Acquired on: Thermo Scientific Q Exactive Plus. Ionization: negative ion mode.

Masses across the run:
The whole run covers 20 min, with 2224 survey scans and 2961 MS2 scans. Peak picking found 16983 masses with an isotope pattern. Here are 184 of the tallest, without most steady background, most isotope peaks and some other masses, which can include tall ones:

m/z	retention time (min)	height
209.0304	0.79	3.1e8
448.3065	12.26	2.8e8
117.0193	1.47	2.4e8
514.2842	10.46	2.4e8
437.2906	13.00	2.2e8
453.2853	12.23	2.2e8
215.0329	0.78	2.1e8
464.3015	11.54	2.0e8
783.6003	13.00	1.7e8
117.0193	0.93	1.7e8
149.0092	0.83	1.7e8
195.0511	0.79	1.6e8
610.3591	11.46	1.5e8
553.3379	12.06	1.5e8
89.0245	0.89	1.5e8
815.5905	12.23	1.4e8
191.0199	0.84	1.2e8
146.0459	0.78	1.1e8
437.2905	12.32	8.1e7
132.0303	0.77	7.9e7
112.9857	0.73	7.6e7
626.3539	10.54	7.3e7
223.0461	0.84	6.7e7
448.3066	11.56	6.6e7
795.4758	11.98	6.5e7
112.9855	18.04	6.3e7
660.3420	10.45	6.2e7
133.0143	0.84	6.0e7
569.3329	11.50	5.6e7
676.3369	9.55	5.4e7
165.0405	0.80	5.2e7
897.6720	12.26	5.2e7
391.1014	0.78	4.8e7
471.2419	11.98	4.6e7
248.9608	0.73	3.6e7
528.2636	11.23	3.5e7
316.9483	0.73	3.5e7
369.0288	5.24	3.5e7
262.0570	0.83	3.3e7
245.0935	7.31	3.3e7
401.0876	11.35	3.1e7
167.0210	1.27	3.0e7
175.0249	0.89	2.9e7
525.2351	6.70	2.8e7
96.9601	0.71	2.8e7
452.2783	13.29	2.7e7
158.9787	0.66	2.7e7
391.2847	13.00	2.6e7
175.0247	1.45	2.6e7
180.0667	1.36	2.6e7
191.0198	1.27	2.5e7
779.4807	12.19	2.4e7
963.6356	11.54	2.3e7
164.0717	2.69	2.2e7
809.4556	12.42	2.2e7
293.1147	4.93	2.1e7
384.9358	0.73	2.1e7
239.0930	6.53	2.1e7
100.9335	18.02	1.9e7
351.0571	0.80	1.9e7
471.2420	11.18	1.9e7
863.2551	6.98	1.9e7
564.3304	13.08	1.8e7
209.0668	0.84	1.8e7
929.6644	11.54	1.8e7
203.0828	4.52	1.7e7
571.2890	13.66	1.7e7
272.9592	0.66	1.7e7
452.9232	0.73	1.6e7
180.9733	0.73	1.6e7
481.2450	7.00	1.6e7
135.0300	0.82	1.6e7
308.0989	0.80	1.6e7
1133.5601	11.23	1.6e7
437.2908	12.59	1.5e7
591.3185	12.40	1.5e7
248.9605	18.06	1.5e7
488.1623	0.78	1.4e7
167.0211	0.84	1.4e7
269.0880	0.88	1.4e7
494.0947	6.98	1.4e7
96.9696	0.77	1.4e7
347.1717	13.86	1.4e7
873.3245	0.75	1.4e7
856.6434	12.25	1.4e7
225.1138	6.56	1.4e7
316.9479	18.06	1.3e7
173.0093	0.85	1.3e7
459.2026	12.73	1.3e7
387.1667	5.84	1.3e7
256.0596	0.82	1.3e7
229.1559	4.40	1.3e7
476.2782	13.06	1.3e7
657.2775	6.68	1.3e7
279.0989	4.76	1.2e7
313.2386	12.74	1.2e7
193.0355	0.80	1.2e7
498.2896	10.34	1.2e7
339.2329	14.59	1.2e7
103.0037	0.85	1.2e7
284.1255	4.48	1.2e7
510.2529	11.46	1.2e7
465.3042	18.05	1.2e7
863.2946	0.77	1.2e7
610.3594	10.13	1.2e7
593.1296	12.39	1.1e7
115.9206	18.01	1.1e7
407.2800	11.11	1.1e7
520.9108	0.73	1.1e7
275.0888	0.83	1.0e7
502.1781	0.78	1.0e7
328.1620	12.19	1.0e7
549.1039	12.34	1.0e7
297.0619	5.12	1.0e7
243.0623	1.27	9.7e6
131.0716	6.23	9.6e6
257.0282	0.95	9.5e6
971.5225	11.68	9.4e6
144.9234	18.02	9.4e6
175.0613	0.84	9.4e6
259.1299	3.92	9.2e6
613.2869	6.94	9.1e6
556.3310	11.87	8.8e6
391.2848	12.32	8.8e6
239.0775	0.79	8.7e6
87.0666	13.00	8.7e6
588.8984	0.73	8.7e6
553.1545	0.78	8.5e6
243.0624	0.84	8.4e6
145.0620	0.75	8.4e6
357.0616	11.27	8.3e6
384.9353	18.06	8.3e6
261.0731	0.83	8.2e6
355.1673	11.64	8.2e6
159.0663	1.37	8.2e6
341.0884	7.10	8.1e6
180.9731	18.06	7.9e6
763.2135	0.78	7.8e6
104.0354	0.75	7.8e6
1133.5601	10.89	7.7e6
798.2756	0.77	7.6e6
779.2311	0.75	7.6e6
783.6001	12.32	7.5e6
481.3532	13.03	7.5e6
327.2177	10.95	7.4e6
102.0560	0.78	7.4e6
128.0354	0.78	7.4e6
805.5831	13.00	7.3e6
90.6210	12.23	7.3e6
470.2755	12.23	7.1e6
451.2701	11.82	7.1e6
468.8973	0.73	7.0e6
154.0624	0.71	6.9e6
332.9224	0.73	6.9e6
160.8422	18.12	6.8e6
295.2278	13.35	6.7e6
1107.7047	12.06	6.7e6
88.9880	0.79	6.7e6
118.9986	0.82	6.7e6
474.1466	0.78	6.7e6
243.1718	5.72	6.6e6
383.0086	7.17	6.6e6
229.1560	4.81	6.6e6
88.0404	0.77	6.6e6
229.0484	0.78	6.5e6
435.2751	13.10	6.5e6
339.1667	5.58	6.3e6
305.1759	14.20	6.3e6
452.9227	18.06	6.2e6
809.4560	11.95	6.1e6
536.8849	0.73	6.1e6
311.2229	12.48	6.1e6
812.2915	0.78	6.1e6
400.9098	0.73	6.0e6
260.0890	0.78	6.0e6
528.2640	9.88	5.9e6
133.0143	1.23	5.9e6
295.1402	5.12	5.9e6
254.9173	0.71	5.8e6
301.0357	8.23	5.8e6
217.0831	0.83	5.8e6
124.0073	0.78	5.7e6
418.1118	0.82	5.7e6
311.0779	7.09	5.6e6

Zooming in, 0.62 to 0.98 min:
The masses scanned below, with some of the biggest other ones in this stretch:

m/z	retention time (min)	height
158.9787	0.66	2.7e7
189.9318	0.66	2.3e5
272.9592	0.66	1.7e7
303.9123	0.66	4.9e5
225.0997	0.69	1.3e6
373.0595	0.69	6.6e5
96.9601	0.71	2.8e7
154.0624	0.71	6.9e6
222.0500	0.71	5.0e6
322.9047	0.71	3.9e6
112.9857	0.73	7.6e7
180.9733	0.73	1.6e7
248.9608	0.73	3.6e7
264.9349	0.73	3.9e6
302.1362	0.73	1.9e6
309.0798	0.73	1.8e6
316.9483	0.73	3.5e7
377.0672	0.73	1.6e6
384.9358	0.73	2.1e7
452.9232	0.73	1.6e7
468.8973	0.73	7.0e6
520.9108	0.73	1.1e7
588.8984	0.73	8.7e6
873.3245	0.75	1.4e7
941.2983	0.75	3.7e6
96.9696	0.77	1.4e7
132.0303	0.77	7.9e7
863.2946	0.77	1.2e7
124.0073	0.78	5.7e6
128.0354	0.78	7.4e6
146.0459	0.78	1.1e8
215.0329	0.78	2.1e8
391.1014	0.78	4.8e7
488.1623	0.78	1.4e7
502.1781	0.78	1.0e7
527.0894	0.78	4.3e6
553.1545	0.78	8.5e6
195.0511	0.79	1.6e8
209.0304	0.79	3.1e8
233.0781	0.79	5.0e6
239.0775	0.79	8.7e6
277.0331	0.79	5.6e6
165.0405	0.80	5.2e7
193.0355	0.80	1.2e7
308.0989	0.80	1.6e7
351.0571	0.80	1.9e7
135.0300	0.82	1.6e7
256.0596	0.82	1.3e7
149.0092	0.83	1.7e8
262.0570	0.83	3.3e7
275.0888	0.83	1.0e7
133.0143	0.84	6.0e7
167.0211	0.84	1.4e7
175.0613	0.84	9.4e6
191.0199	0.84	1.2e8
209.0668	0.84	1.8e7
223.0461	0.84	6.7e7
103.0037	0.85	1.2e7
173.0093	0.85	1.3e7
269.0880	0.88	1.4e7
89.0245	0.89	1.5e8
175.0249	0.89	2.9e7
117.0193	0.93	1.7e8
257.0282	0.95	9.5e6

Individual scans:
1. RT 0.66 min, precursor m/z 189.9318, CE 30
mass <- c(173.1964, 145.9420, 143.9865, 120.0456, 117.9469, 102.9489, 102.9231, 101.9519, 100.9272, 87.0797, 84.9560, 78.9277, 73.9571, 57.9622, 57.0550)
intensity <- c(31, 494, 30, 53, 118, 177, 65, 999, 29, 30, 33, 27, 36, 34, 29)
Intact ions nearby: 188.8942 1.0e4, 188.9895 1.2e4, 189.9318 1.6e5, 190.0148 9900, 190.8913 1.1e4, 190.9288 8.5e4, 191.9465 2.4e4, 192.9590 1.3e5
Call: Reads as inorganic or metal-containing ion.

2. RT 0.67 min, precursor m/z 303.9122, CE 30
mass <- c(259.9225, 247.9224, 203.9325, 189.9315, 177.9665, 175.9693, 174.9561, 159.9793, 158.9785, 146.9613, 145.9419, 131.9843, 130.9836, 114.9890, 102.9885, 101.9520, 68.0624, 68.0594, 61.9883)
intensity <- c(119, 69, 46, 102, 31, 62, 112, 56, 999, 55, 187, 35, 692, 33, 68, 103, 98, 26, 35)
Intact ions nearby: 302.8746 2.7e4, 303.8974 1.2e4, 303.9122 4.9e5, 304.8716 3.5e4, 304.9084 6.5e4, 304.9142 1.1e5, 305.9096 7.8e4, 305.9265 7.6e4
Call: Reads as inorganic or metal-containing ion.

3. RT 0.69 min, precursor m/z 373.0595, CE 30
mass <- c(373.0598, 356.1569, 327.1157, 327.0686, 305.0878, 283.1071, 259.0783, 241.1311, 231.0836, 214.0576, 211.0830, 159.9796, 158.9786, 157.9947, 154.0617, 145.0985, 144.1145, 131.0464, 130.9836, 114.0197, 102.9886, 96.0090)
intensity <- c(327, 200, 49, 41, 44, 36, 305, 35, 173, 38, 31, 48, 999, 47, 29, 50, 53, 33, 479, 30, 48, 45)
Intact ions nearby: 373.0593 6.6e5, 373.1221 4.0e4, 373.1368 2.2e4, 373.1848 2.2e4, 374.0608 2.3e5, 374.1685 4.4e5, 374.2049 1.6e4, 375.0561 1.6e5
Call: By mass alone: 145.0985 C6H13N2O2-, 144.1145 C6H14N3O-.

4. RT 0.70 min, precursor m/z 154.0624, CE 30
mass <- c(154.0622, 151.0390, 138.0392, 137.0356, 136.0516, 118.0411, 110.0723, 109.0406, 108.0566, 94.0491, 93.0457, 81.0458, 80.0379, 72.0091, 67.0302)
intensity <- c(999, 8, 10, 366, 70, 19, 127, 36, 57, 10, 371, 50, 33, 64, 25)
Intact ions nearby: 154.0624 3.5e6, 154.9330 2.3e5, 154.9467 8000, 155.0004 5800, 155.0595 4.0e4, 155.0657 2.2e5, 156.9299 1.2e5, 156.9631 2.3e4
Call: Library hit: histidine; C6H9N3O2; [M-H]-; n1c[nH]cc1CC(N)C(=O)O. A positional isomer or stereoisomer could give the same spectrum. (Organic acids and derivatives > Carboxylic acids and derivatives).
Peak assignments: 67.0302 C3H3N2- loss of C3H5NO2 | 72.0091 C2H2NO2- loss of C4H6N2 | 81.0458 C4H5N2- loss of C2H3NO2 | 93.0457 C5H5N2- loss of CH3NO2 | 108.0566 C5H6N3- loss of CH2O2 | 109.0406 C5H5N2O- loss of CH3NO | 110.0723 C5H8N3- loss of CO2 | 118.0411 C6H4N3- loss of 2 H2O | 136.0516 C6H6N3O- loss of H2O | 137.0356 C6H5N2O2- loss of NH3 | 154.0622 C6H8N3O2- precursor

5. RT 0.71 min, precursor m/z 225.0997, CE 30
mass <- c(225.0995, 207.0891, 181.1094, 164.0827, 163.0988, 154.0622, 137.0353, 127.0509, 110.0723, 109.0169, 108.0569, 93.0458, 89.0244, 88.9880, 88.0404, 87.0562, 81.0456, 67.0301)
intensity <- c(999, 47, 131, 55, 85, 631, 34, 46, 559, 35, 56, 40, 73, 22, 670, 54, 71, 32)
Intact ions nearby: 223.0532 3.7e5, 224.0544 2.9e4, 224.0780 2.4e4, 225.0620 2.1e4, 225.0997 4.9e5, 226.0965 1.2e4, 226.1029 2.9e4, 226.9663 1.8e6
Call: The ion is C9H13N4O3-. Class: Carboxylic acids and derivatives.
Peak assignments: 67.0301 C3H3N2- | 81.0456 C4H5N2- | 87.0562 C3H7N2O- | 88.0404 C3H6NO2- | 89.0244 C3H5O3- | 93.0458 C5H5N2- | 108.0569 C5H6N3- | 110.0723 C5H8N3- | 127.0509 C5H7N2O2- loss of C4H6N2O | 137.0353 C6H5N2O2- loss of C3H8N2O | 154.0622 C6H8N3O2- loss of C3H5NO | 163.0988 C8H11N4- loss of CH2O3 | 164.0827 C8H10N3O- loss of CH3NO2 | 181.1094 C8H13N4O- loss of CO2 | 207.0891 C9H11N4O2- loss of H2O | 225.0995 C9H13N4O3- precursor

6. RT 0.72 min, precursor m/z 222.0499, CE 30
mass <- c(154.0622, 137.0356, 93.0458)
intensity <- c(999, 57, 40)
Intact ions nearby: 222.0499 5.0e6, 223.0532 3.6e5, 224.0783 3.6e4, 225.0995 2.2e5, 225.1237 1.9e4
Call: Appears at about the same time as scan 4, and together they fit one molecule, C6H9N3O2, as [M-H]- there and [M-H+HCOONa]- here. The ion is then C7H9N3NaO4-.
Peak assignments: 93.0458 C5H5N2- | 137.0356 C6H5N2O2- loss of CH4NNaO2 | 154.0622 C6H8N3O2- loss of CHNaO2

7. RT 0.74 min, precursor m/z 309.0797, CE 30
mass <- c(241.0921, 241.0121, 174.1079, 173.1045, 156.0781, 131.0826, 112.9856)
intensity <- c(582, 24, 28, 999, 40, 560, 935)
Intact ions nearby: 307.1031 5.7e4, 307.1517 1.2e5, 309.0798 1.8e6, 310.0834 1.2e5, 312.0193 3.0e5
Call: By mass alone: 173.1045 C6H13N4O2-, 131.0826 C5H11N2O2-.

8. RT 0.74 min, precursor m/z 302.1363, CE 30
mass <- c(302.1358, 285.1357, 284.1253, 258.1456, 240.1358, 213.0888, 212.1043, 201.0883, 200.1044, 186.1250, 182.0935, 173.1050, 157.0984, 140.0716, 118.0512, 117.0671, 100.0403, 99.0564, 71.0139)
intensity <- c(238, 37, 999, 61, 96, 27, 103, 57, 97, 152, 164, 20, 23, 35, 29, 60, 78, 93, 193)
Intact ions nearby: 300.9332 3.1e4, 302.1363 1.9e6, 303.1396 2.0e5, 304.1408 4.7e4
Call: [M-H]- of C12H21N3O6; best candidate, uncertain: Nicotianamine, NC(CCNC(CCN1CCC1C(=O)O)C(=O)O)C(=O)O. Class: Carboxylic acids and derivatives.
Chance of each structure for C12H21N3O6 [M-H]-: Nicotianamine, NC(CCNC(CCN1CCC1C(=O)O)C(=O)O)C(=O)O: 54% | none of these: 46%
Peak assignments: 71.0139 C3H3O2- | 99.0564 C4H7N2O- | 100.0403 C4H6NO2- | 117.0671 C4H9N2O2- | 182.0935 C8H12N3O2- | 186.1250 C8H16N3O2- | 200.1044 C8H14N3O3- | 201.0883 C8H13N2O4- | 212.1043 C9H14N3O3- loss of C3H6O3 | 240.1358 C11H18N3O3- loss of CH2O3 | 258.1456 C11H20N3O4- loss of CO2 | 284.1253 C12H18N3O5- loss of H2O | 302.1358 C12H20N3O6- precursor

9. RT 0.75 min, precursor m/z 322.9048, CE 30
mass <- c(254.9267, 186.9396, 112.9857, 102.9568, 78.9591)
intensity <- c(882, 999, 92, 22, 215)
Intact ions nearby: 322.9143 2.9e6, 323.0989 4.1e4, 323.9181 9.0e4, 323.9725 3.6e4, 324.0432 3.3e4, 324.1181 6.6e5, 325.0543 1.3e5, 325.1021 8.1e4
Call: Reads as inorganic or metal-containing ion. The spectrum may be mixed.

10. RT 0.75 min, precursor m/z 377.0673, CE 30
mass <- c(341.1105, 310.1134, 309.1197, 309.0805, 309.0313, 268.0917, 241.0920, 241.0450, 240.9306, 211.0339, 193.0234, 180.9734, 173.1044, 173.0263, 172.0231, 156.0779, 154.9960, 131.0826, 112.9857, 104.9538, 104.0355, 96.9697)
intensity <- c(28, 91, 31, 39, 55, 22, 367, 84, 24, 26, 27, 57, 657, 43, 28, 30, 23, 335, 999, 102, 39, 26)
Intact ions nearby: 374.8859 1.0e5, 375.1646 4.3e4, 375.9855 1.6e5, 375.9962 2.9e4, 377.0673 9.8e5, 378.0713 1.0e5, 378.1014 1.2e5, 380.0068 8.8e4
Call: By mass alone: 173.1044 C6H13N4O2-, 131.0826 C5H11N2O2-.

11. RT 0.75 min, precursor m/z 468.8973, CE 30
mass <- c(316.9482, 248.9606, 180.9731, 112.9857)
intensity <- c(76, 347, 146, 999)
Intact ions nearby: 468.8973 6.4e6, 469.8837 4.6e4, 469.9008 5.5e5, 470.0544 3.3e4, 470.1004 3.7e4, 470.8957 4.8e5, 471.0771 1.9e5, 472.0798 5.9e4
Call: Reads as salt cluster ion (C7H3O10F6Na3K-).

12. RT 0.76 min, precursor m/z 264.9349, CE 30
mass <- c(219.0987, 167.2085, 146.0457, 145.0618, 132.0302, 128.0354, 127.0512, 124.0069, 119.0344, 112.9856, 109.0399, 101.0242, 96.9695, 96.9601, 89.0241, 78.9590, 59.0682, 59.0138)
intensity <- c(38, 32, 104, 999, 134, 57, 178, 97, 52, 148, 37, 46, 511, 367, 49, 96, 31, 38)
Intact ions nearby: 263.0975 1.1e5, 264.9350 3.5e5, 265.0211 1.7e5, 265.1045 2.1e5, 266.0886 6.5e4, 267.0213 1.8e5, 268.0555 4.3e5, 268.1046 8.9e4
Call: Reads as salt cluster ion (C4H4O8Na2K-). This scan alone may not settle the call. The spectrum may be mixed.

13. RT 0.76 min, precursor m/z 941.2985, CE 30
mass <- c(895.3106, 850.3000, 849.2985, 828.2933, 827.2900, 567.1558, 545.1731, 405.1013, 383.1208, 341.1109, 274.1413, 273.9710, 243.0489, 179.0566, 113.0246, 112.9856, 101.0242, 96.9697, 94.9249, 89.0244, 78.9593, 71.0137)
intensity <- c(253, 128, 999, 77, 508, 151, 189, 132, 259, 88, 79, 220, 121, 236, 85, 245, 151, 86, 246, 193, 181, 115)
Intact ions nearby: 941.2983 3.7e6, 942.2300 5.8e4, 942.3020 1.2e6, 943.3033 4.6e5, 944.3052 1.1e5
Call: By mass alone: 113.0246 C5H5O3-, 101.0242 C4H5O3-, 89.0244 C3H5O3-, 71.0137 C3H3O2-. Possible markers: 89.0244 (lactate).

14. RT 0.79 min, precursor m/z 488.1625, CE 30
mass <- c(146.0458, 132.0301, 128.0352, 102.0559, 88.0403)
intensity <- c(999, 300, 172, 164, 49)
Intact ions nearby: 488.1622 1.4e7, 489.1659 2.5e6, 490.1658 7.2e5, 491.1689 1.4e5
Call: The ion is C17H30NO15-. This ion alone may not settle the call.
Peak assignments: 88.0403 C3H6NO2- | 102.0559 C4H8NO2- | 128.0352 C5H6NO3- | 132.0301 C4H6NO4- | 146.0458 C5H8NO4-

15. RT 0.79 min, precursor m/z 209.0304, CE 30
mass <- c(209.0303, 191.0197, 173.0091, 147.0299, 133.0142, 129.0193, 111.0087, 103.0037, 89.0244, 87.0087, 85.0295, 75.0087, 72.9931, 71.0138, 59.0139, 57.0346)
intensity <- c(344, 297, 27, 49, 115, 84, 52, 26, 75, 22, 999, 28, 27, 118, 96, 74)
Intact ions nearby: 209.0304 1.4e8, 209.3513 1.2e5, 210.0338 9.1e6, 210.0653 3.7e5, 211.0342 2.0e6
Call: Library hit: Mucic acid; C6H10O8; [M-H]-; O=C(O)C(O)C(O)C(O)C(O)C(=O)O. Isomers are not excluded. Compound class: Organic oxygen compounds / Organooxygen compounds.
Peak assignments: 57.0346 C3H5O- | 59.0139 C2H3O2- acetate or sugar cross-ring ion | 71.0138 C3H3O2- | 72.9931 C2HO3- | 75.0087 C2H3O3- | 85.0295 C4H5O2- | 87.0087 C3H3O3- | 89.0244 C3H5O3- | 103.0037 C3H3O4- | 129.0193 C5H5O4- loss of CH4O4 | 133.0142 C4H5O5- loss of C2H4O3 | 147.0299 C5H7O5- loss of CH2O3 | 191.0197 C6H7O7- loss of H2O | 209.0303 C6H9O8- precursor

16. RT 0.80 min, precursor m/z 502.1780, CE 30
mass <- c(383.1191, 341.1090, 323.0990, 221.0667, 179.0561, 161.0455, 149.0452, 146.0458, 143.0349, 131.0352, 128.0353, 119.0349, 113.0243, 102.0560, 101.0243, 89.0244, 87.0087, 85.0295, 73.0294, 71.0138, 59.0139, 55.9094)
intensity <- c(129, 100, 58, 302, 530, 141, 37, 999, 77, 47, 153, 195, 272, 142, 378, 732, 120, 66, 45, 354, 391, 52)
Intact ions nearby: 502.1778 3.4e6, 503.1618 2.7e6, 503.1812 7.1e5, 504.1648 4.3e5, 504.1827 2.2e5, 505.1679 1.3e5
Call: Ion C18H32NO15-, likely [M-H]- of C18H33NO15; structure open.
Chance of each structure for C18H33NO15 [M-H]-: NC1C(O)OC(COC2OC(COC3OC(CO)C(O)C(O)C3O)C(O)C(O)C2O)C(O)C1O: 6% | NC1C(O)OC(CO)C(OC2OC(COC3OC(CO)C(O)C(O)C3O)C(O)C(O)C2O)C1O (in silico): 6% | none of these: 88%
Peak assignments: 59.0139 C2H3O2- | 71.0138 C3H3O2- | 73.0294 C3H5O2- | 85.0295 C4H5O2- | 87.0087 C3H3O3- | 89.0244 C3H5O3- | 101.0243 C4H5O3- | 102.0560 C4H8NO2- | 113.0243 C5H5O3- | 119.0349 C4H7O4- | 128.0353 C5H6NO3- | 131.0352 C5H7O4- | 143.0349 C6H7O4- | 146.0458 C5H8NO4- | 161.0455 C6H9O5- | 179.0561 C6H11O6- | 221.0667 C8H13O7- | 323.0990 C12H19O10- | 341.1090 C12H21O11- | 383.1191 C14H23O12-

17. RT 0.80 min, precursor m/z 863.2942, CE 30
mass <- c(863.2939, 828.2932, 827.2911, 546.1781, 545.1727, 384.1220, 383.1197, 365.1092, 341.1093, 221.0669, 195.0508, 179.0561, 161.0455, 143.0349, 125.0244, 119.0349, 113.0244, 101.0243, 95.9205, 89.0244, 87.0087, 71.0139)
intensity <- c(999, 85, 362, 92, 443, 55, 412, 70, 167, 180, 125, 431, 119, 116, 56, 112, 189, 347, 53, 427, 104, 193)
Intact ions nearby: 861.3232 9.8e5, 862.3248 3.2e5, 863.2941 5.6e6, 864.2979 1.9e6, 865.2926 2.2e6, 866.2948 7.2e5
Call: By mass alone: 161.0455 C6H9O5-, 143.0349 C6H7O4-, 125.0244 C6H5O3-, 119.0349 C4H7O4-, 113.0244 C5H5O3-, 101.0243 C4H5O3-, 89.0244 C3H5O3-, 87.0087 C3H3O3-, 71.0139 C3H3O2-. Possible markers: 161.0455 (hexose fragment), 113.0244 (hexuronic acid or hexose fragment), 89.0244 (lactate).

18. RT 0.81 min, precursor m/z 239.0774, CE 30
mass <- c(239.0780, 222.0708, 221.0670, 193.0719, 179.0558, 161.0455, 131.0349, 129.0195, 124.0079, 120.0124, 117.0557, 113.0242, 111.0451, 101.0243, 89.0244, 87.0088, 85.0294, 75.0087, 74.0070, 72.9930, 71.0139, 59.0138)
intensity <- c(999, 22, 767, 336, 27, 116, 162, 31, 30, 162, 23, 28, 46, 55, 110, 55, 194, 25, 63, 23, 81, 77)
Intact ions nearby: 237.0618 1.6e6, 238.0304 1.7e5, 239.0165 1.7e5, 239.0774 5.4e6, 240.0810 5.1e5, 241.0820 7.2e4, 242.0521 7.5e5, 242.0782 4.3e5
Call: The ion is C8H15O8-.
Peak assignments: 59.0138 C2H3O2- | 71.0139 C3H3O2- | 85.0294 C4H5O2- | 87.0088 C3H3O3- | 89.0244 C3H5O3- | 101.0243 C4H5O3- | 111.0451 C6H7O2- | 131.0349 C5H7O4- | 161.0455 C6H9O5- loss of C2H6O3 | 193.0719 C7H13O6- loss of CH2O2 | 221.0670 C8H13O7- loss of H2O | 239.0780 C8H15O8- precursor

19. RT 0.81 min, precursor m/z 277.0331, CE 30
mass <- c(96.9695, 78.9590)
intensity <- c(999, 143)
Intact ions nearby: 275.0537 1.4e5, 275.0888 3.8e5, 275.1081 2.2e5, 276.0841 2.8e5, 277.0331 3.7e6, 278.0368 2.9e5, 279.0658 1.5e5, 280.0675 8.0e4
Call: The ion is C6H14O10P-. Class: Organic phosphoric acids and derivatives.
Peak assignments: 78.9590 O3P- | 96.9695 H2O4P-

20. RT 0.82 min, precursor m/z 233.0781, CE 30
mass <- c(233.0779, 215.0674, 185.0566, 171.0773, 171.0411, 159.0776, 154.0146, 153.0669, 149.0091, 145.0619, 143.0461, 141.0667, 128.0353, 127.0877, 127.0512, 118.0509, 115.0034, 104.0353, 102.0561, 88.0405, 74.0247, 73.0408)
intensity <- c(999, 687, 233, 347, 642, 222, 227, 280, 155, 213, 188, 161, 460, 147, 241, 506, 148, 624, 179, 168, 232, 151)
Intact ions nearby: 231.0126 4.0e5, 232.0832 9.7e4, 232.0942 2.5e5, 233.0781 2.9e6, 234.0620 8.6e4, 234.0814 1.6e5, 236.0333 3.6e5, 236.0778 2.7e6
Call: Ion C8H13N2O6-, likely [M-H]- of C8H14N2O6; structure open. Class: Carboxylic acids and derivatives.
Chance of each structure for C8H14N2O6 [M-H]-: aspartylthreonine, CC(O)C(NC(=O)C(N)CC(=O)O)C(=O)O: 35% | H-glu-ser-oh, NC(CCC(=O)O)C(=O)NC(CO)C(=O)O: 4% | beta-aspartyl-threonine, CC(O)C(NC(=O)CC(N)C(=O)O)C(=O)O: 3% | none of these: 58%
Peak assignments: 73.0408 C2H5N2O- | 74.0247 C2H4NO2- | 88.0405 C3H6NO2- | 102.0561 C4H8NO2- | 104.0353 C3H6NO3- | 115.0034 C4H3O4- | 118.0509 C4H8NO3- | 127.0512 C5H7N2O2- | 127.0877 C6H11N2O- | 128.0353 C5H6NO3- | 141.0667 C6H9N2O2- loss of C2H4O4 | 143.0461 C5H7N2O3- loss of C3H6O3 | 145.0619 C5H9N2O3- loss of C3H4O3 | 149.0091 C4H5O6- loss of C4H8N2 | 153.0669 C7H9N2O2- loss of CH4O4 | 154.0146 C6H4NO4- | 159.0776 C6H11N2O3- loss of C2H2O3 | 171.0411 C6H7N2O4- loss of C2H6O2 | 171.0773 C7H11N2O3- loss of CH2O3 | 185.0566 C7H9N2O4- loss of CH4O2 | 215.0674 C8H11N2O5- loss of H2O | 233.0779 C8H13N2O6- precursor

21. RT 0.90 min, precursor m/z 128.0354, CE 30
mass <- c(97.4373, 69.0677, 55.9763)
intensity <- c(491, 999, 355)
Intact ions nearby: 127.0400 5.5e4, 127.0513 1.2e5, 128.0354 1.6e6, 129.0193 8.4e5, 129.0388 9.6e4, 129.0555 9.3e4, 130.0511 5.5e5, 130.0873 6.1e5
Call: Elutes with scan 16, whose fragments include this mass, so it may be a piece broken off in the ion source. Without that clue: The ion is C5H6NO3-. This scan alone may not settle the call. Some main peaks are unassigned, so the spectrum may be mixed.

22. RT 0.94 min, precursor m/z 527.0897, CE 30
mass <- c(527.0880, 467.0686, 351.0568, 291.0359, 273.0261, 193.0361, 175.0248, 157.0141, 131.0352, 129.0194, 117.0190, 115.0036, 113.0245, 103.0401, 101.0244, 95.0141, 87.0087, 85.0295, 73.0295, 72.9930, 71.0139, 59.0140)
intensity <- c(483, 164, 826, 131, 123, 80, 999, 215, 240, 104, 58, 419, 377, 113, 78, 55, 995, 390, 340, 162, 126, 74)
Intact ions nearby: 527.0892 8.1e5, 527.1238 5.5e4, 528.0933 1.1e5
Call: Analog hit: Trigalacturonic acid | O=C(O)C1OC(OC2C(C(=O)O)OC(OC3C(C(=O)O)OC(O)C(O)C3O)C(O)C2O)C(O)C(O)C1O | [M-H]- | delta -18.0106 | -H2O. Ion formula C18H23O18-. The link is tentative.
Peak assignments: 71.0139 C3H3O2- | 72.9930 C2HO3- | 73.0295 C3H5O2- | 85.0295 C4H5O2- | 87.0087 C3H3O3- | 95.0141 C5H3O2- | 101.0244 C4H5O3- | 113.0245 C5H5O3- | 115.0036 C4H3O4- | 129.0194 C5H5O4- | 131.0352 C5H7O4- | 157.0141 C6H5O5- | 175.0248 C6H7O6- | 193.0361 C6H9O7- | 273.0261 C10H9O9- | 291.0359 C10H11O10- | 351.0568 C12H15O12- | 467.0686 C16H19O16- loss of C2H4O2 | 527.0880 C18H23O18- precursor

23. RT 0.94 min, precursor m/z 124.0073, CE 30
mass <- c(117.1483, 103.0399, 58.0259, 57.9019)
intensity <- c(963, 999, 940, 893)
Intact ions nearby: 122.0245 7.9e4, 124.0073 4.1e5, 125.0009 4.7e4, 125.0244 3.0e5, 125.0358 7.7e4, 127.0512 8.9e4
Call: Tentative composition C2H6NO3S-. Some main peaks are unassigned, so the spectrum may be mixed.

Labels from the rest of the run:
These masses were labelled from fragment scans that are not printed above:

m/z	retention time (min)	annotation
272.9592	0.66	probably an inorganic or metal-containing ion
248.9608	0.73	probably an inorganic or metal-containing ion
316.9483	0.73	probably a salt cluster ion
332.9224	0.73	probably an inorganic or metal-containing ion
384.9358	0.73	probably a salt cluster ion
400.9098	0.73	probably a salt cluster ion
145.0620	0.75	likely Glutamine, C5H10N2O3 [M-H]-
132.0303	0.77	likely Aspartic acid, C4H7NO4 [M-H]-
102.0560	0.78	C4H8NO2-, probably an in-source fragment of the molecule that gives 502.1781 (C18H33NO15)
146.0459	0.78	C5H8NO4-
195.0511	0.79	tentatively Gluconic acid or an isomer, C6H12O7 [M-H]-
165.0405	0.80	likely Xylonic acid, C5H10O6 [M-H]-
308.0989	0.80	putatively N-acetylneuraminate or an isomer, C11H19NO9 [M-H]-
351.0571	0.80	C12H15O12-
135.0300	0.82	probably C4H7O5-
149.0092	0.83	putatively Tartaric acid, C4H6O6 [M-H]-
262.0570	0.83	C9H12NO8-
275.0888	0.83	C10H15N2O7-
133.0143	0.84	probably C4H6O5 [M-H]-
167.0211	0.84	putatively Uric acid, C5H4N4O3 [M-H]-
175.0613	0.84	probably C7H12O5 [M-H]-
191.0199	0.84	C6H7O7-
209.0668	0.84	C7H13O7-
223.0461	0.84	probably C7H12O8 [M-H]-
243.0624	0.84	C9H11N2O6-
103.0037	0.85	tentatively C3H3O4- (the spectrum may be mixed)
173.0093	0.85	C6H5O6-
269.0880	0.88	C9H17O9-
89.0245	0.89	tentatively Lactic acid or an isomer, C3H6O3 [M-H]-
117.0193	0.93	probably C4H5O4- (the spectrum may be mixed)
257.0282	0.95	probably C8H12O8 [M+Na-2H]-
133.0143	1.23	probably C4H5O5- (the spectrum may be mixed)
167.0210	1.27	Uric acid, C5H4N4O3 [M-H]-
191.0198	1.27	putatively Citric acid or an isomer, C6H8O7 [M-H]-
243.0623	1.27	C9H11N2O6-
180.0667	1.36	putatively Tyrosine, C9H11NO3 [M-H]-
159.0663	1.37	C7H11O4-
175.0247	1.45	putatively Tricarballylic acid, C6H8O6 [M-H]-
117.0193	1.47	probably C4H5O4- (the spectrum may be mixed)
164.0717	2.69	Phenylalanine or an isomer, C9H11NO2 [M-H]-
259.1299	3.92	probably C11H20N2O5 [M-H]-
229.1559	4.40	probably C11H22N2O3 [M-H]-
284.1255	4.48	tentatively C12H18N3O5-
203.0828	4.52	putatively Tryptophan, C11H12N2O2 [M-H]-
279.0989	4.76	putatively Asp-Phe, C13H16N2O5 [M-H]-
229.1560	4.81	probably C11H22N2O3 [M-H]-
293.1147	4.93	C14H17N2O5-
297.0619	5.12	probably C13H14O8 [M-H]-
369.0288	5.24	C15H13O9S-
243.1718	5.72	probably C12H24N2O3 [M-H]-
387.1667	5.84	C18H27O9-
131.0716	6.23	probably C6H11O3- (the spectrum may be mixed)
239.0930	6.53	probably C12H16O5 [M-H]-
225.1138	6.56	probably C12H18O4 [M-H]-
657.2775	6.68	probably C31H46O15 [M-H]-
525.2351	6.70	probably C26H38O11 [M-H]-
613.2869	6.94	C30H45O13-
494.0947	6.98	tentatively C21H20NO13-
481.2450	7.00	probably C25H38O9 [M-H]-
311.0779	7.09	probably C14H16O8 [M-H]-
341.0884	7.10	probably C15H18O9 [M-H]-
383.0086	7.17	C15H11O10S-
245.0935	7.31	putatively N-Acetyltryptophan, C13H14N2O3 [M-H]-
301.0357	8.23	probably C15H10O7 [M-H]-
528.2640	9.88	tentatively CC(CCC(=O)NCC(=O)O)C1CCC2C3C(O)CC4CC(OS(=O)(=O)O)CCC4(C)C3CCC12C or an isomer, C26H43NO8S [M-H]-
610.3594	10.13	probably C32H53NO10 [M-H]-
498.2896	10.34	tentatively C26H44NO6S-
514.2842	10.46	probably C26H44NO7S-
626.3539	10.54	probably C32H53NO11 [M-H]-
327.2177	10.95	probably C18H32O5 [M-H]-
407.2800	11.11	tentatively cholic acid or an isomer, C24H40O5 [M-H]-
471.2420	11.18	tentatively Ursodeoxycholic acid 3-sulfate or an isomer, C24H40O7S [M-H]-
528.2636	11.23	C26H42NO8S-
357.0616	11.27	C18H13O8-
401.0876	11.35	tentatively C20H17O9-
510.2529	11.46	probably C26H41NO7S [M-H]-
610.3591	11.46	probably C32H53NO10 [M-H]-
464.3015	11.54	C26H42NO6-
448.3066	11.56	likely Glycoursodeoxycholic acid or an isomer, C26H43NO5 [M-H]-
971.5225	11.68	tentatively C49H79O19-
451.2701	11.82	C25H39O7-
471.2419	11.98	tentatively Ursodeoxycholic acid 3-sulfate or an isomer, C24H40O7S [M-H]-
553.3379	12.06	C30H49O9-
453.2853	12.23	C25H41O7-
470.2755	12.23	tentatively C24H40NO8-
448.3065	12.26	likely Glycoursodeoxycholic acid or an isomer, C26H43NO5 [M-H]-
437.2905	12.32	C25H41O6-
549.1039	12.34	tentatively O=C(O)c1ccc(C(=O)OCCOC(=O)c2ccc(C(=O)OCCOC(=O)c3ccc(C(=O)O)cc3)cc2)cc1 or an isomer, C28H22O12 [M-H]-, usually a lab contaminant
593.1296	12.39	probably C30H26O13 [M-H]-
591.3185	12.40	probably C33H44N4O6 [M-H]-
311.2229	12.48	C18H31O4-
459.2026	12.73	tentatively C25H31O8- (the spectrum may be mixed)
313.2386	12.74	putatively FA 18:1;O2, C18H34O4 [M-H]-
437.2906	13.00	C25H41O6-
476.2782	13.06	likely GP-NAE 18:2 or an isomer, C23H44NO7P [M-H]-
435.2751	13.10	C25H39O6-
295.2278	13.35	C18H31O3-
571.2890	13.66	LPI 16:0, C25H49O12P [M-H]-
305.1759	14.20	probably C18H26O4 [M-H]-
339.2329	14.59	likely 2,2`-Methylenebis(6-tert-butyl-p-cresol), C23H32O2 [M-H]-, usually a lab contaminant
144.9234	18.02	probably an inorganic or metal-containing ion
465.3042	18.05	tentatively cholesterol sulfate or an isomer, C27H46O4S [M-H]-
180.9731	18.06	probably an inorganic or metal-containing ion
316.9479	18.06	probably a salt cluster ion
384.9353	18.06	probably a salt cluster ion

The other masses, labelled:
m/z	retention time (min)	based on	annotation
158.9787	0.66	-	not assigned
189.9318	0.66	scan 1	probably an inorganic or metal-containing ion
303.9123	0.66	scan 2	probably an inorganic or metal-containing ion
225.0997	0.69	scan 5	C9H13N4O3-
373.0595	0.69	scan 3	not assigned
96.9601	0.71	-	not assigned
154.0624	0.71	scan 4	putatively histidine, C6H9N3O2 [M-H]-
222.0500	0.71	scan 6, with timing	probably [M-H+HCOONa]- of the molecule that gives 154.0624 (putatively histidine)
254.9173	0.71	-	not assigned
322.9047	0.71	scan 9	probably an inorganic or metal-containing ion
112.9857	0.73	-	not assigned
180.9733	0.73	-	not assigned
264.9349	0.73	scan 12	probably a salt cluster ion
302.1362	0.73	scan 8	tentatively Nicotianamine, C12H21N3O6 [M-H]-
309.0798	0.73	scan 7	not assigned
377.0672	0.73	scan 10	not assigned
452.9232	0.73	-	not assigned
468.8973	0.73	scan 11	probably a salt cluster ion
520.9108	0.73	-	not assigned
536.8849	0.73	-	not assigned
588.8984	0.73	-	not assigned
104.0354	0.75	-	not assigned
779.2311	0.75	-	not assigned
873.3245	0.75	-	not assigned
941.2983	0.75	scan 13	not assigned
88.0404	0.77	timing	probably an in-source fragment of the molecule that gives 233.0781 (C8H14N2O6)
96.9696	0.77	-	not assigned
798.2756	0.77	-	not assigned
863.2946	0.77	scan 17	not assigned
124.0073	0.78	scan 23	tentatively C2H6NO3S- (the spectrum may be mixed)
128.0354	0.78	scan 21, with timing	C5H6NO3-, probably an in-source fragment of the molecule that gives 502.1781 (C18H33NO15)
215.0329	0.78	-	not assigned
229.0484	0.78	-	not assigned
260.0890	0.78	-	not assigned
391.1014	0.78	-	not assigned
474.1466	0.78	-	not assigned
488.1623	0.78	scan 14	probably C17H30NO15-
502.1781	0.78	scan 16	probably C18H33NO15 [M-H]-
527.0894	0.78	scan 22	C18H23O18-
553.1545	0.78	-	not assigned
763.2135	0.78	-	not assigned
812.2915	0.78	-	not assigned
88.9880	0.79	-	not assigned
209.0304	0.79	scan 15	putatively Mucic acid, C6H10O8 [M-H]-
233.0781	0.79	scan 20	probably C8H14N2O6 [M-H]-
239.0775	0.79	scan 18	C8H15O8-
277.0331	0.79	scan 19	C6H14O10P-
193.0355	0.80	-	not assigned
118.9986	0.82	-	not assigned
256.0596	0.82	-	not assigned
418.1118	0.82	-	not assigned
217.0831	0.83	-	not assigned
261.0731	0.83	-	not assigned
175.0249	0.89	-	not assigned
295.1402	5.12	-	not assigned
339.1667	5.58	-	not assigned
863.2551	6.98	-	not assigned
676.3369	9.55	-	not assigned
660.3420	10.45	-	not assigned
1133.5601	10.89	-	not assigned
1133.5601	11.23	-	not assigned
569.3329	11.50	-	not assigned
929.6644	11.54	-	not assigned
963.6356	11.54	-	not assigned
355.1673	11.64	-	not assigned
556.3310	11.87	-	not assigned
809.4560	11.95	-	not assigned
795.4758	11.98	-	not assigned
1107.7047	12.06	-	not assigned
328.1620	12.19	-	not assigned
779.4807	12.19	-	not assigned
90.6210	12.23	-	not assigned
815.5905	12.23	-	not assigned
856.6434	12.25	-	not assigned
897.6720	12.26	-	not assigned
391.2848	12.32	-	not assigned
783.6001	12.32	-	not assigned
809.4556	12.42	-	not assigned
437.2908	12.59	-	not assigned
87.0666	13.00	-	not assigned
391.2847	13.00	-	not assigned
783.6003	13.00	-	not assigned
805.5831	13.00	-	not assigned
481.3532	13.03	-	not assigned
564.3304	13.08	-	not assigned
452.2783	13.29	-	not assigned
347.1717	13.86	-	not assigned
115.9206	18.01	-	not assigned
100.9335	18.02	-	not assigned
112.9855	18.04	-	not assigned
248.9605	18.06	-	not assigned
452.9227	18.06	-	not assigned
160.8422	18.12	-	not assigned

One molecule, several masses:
- At 0.71 min, 2 masses probably come from one molecule, putatively histidine (C6H9N3O2): 154.0624 [M-H]- and 222.0500 [M-H+HCOONa]-.
- At 0.78 min, 3 masses probably come from one molecule, C18H33NO15: 502.1781 [M-H]-, 102.0560 fragment and 128.0354 fragment.
- At 0.79 min, 2 masses probably come from one molecule, C8H14N2O6: 233.0781 [M-H]- and 88.0404 fragment.